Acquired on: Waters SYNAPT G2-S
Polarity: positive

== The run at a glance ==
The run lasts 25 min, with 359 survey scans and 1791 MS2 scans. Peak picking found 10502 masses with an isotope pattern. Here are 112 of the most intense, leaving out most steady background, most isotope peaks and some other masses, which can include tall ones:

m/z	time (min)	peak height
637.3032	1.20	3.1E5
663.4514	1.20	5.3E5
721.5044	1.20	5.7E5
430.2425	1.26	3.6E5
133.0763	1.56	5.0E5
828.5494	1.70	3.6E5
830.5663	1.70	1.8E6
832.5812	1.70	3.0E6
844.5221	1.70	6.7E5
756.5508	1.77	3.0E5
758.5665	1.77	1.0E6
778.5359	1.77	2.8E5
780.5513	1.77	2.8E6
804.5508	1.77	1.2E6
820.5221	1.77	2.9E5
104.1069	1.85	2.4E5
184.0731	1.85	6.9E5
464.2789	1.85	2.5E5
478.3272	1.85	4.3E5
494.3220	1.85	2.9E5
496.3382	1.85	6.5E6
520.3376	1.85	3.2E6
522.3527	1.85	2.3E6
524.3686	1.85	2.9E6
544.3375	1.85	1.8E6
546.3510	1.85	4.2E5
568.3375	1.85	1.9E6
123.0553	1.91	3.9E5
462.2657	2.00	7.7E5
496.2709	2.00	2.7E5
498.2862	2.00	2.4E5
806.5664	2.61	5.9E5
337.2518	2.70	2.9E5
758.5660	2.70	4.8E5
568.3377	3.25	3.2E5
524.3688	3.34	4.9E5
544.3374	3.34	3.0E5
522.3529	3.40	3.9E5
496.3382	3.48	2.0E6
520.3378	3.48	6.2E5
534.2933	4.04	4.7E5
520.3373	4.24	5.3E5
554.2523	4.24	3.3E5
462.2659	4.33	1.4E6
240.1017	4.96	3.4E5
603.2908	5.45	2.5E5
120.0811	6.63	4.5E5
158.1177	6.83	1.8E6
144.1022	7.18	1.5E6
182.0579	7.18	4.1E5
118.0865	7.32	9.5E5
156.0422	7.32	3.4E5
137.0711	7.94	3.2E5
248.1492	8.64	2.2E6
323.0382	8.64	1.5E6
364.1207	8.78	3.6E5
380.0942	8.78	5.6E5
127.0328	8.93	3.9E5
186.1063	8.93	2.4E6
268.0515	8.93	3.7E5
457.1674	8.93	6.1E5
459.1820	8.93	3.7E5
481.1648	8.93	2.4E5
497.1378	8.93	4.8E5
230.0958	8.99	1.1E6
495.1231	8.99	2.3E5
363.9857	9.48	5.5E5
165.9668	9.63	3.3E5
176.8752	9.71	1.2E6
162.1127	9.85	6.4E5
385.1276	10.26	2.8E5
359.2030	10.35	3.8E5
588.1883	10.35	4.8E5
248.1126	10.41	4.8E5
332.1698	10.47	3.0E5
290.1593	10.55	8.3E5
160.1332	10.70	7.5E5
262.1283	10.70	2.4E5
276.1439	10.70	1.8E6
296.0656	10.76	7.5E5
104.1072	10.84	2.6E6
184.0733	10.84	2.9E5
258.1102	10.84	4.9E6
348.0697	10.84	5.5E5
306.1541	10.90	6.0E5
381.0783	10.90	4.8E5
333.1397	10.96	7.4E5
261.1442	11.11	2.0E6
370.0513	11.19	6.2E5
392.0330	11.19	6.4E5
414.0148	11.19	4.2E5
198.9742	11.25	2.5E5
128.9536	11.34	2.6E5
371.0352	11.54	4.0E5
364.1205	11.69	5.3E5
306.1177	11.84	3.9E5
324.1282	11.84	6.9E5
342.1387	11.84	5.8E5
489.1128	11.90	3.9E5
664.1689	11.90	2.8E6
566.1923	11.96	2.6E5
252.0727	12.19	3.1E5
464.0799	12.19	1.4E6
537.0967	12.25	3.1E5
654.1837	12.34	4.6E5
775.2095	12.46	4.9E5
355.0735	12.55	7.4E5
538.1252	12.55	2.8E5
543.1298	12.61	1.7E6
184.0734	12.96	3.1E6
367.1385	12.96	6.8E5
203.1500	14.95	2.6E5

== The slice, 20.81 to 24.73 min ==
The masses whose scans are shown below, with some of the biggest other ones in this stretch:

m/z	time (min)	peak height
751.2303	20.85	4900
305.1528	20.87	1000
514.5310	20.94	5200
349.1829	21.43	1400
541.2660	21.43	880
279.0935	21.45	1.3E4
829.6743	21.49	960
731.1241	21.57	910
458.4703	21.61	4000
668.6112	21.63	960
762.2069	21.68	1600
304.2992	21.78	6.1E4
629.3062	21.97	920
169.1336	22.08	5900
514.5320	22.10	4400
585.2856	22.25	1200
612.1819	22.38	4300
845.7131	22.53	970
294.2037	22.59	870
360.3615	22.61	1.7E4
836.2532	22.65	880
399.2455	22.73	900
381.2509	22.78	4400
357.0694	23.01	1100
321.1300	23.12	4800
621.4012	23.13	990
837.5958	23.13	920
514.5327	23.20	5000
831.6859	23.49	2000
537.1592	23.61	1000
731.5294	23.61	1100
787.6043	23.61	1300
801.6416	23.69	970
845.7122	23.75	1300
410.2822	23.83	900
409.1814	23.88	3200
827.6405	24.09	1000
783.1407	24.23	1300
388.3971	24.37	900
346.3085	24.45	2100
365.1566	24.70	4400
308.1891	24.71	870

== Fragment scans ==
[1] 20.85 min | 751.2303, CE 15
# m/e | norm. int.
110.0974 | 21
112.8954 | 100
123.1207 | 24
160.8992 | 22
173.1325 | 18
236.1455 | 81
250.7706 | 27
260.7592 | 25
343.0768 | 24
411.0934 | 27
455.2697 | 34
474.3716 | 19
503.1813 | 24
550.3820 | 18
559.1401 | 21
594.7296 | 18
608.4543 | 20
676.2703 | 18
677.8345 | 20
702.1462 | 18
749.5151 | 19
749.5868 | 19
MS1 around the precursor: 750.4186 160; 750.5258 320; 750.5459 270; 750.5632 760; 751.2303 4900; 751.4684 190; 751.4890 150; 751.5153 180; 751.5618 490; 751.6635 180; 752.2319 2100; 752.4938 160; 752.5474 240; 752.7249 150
By mass alone: 173.1325 C13H17+, 110.0974 C7H12N+.

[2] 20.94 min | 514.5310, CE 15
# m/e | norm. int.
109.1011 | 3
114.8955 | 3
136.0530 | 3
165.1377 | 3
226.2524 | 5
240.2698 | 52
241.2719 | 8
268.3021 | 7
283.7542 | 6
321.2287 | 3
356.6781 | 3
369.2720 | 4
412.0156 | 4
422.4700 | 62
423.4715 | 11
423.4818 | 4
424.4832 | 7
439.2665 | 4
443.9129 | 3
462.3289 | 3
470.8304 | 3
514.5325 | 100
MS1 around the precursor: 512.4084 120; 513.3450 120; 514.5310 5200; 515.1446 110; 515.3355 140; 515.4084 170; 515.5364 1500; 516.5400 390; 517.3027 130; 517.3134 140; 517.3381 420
Tentative composition C36H68N+. This scan alone may not settle the call.
Assigned peaks:
- 109.1011: C8H13+
- 226.2524: C15H32N+
- 240.2698: C16H34N+
- 422.4700: C29H60N+ (loss of C7H8)
- 514.5325: C36H68N+ (precursor)
Candidates for C36H68N [M]+, with the chance of each:
- benzyl-methyl-di(tetradecyl)azanium, CCCCCCCCCCCCCC[N+](C)(CCCCCCCCCCCCCC)Cc1ccccc1, p=23%
- other, p=77%

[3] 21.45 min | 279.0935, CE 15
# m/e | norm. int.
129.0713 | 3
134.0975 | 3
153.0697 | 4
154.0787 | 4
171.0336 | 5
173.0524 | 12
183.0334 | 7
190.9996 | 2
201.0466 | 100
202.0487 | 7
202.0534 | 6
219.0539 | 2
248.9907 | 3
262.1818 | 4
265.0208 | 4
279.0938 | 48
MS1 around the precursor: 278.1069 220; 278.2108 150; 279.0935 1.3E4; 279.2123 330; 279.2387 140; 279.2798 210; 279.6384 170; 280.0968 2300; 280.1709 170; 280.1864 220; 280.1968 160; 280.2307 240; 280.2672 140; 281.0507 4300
[M+H]+ of C18H15OP; best candidate, uncertain: Triphenylphosphine oxide, O=P(c1ccccc1)(c1ccccc1)c1ccccc1. This scan alone may not settle the call.
Assigned peaks:
- 201.0466: C12H10OP+ (loss of C6H6)
- 279.0938: C18H16OP+ (precursor)
Candidates for C18H15OP [M+H]+, with the chance of each:
- Triphenylphosphine oxide, O=P(c1ccccc1)(c1ccccc1)c1ccccc1, p=69%
- other, p=31%

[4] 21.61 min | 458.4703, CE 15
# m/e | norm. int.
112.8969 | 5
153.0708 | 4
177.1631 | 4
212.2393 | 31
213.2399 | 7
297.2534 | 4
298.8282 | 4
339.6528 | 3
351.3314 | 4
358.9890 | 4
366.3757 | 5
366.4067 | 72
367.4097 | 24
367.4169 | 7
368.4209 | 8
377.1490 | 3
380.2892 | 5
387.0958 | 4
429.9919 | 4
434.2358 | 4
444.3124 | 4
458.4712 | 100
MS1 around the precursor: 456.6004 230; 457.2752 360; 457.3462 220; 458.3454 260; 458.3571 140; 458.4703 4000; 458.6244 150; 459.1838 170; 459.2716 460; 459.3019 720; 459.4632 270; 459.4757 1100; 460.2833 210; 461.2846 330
Tentative composition C32H60N+. This scan alone may not settle the call.

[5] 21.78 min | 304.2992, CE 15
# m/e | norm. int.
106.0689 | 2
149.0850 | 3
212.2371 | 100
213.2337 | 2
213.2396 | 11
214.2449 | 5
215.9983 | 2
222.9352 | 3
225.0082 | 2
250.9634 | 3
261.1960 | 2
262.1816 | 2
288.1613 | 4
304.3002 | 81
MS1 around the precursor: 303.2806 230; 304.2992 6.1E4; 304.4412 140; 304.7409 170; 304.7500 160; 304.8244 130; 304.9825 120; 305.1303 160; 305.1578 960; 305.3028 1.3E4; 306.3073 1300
[M]+ of C21H38N; probably Benzododecinium, CCCCCCCCCCCC[N+](C)(C)Cc1ccccc1 or a near isomer. Class: Benzene and substituted derivatives.
Assigned peaks:
- 212.2371: C14H30N+ (loss of C7H8)
- 304.3002: C21H38N+ (precursor)
Candidates for C21H38N [M]+, with the chance of each:
- Benzododecinium, CCCCCCCCCCCC[N+](C)(C)Cc1ccccc1, p=35%
- other, p=65%

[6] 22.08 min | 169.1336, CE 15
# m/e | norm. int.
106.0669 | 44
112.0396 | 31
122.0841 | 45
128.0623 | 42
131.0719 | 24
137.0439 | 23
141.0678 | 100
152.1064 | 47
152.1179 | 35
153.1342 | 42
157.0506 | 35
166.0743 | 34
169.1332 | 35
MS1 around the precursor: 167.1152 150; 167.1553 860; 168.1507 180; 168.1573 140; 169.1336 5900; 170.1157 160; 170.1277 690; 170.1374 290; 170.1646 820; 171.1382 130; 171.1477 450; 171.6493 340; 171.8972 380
No annotation.

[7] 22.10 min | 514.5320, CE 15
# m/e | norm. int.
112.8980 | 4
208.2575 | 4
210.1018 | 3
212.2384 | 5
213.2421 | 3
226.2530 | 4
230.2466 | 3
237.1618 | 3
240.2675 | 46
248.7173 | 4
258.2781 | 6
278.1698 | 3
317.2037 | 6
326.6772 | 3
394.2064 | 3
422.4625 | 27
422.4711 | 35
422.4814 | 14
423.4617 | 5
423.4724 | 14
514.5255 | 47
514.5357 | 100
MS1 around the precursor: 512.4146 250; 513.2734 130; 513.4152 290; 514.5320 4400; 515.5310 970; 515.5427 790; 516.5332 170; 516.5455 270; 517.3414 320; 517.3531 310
Tentative composition C36H68N+. Class: Benzene and substituted derivatives.
Assigned peaks:
- 212.2384: C14H30N+
- 226.2530: C15H32N+
- 240.2675: C16H34N+
- 422.4711: C29H60N+ (loss of C7H8)
- 514.5357: C36H68N+ (precursor)
Candidates for C36H68N [M]+, with the chance of each:
- benzyl-methyl-di(tetradecyl)azanium, CCCCCCCCCCCCCC[N+](C)(CCCCCCCCCCCCCC)Cc1ccccc1, p=31%
- other, p=69%

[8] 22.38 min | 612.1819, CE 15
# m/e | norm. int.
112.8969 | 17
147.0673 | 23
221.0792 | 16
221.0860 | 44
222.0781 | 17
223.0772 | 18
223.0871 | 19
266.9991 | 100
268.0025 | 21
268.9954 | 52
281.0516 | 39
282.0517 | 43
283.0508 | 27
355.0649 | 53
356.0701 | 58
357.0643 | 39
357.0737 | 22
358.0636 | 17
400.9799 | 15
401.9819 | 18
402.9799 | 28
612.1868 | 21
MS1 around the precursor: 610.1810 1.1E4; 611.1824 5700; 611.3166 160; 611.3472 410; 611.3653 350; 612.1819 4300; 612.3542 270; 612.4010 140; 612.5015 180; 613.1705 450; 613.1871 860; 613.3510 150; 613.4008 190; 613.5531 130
Reads as siloxane background ion. This scan alone may not settle the call.

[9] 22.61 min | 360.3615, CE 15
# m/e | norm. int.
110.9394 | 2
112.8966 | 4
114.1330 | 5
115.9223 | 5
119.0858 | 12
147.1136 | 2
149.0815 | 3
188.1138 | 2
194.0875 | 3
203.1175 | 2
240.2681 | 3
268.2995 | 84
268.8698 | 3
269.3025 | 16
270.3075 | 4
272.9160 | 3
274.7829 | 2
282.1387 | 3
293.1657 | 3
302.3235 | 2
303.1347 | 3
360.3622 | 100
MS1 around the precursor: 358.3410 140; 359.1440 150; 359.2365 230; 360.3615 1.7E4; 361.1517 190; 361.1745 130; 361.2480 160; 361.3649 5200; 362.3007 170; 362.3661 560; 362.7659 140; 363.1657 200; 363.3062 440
[M]+ of C25H46N; a weak lead is Cetalkonium, CCCCCCCCCCCCCCCC[N+](C)(C)Cc1ccccc1 or something close to it. Class: Benzene and substituted derivatives.
Assigned peaks:
- 119.0858: C9H11+
- 268.2995: C18H38N+ (loss of C7H8)
- 360.3622: C25H46N+ (precursor)

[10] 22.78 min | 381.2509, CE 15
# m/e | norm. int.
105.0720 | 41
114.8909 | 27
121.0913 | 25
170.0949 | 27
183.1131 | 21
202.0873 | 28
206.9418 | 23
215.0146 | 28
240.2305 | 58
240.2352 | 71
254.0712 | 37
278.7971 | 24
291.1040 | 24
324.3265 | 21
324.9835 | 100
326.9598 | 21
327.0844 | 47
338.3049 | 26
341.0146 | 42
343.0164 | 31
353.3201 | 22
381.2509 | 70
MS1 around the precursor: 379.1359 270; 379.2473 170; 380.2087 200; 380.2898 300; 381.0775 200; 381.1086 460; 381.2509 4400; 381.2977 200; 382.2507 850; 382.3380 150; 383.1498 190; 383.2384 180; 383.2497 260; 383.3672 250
No annotation.

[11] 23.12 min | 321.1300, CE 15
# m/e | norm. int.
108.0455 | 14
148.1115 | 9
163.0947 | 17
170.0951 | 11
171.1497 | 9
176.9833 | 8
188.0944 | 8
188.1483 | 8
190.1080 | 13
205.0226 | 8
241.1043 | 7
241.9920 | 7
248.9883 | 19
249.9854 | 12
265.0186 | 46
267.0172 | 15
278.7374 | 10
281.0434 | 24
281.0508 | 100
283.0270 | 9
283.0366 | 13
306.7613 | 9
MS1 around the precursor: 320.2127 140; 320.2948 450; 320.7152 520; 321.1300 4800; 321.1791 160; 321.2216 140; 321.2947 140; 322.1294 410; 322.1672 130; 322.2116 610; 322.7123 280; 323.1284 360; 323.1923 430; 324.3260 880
By mass alone: 148.1115 C10H14N+.

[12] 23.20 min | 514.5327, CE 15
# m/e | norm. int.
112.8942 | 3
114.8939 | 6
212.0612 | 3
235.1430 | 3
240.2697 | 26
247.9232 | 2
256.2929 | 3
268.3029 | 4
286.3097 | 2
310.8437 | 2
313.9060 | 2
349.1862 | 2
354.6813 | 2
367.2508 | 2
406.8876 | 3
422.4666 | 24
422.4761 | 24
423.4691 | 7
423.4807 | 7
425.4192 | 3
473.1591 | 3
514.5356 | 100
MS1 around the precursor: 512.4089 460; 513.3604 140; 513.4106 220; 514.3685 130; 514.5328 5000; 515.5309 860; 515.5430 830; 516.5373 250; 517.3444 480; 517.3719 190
Tentative composition C36H68N+.

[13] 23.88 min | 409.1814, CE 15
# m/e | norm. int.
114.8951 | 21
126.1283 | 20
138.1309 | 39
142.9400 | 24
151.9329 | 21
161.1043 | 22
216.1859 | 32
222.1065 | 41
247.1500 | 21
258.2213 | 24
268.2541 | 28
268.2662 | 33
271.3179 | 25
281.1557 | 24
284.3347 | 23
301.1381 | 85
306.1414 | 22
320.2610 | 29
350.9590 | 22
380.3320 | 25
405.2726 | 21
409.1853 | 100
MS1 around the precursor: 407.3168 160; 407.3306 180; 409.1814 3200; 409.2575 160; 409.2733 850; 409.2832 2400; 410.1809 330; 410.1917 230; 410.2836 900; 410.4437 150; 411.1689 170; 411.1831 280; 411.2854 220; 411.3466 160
By mass alone: 126.1283 C8H16N+. The spectrum may be mixed.

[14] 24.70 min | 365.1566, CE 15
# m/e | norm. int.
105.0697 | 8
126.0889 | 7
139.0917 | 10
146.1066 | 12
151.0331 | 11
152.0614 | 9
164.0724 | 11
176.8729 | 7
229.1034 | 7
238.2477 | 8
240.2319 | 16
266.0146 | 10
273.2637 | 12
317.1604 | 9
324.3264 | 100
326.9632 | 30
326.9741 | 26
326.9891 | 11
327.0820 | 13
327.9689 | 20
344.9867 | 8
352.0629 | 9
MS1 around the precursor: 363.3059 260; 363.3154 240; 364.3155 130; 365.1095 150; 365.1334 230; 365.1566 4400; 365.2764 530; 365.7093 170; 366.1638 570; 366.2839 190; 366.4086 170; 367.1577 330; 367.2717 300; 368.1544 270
By mass alone: 105.0697 C8H9+.

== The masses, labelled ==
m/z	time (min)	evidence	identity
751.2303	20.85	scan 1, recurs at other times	unknown (perhaps background, or a peak's tail)
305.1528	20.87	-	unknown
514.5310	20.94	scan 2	tentatively C36H68N+
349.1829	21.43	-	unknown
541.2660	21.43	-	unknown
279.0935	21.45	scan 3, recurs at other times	tentatively Triphenylphosphine oxide, C18H15OP [M+H]+, usually a lab contaminant (perhaps background, or a peak's tail)
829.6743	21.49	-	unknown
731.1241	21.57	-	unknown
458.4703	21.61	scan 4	tentatively C32H60N+
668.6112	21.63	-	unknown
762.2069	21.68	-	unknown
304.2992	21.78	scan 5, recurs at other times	likely Benzododecinium or an isomer, C21H38N [M]+, usually a lab contaminant (perhaps background, or a peak's tail)
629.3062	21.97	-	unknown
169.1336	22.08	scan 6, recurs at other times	unknown (perhaps background, or a peak's tail)
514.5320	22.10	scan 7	tentatively C36H68N+
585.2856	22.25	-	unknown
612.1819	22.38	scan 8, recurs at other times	probably a siloxane background ion (perhaps background, or a peak's tail)
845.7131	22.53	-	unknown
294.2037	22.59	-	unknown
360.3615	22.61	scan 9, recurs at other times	tentatively Cetalkonium or an isomer, C25H46N [M]+, usually a lab contaminant (perhaps background, or a peak's tail)
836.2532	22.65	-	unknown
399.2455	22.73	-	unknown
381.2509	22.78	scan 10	unknown
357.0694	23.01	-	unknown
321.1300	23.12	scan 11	unknown
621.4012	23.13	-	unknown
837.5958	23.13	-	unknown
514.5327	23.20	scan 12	tentatively C36H68N+
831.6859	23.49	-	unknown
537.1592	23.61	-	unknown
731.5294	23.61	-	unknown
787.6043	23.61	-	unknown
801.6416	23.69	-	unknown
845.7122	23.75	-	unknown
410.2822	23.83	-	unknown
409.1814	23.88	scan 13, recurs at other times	unknown (perhaps background, or a peak's tail)
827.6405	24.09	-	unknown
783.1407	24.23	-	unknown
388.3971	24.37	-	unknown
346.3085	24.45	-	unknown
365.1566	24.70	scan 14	unknown
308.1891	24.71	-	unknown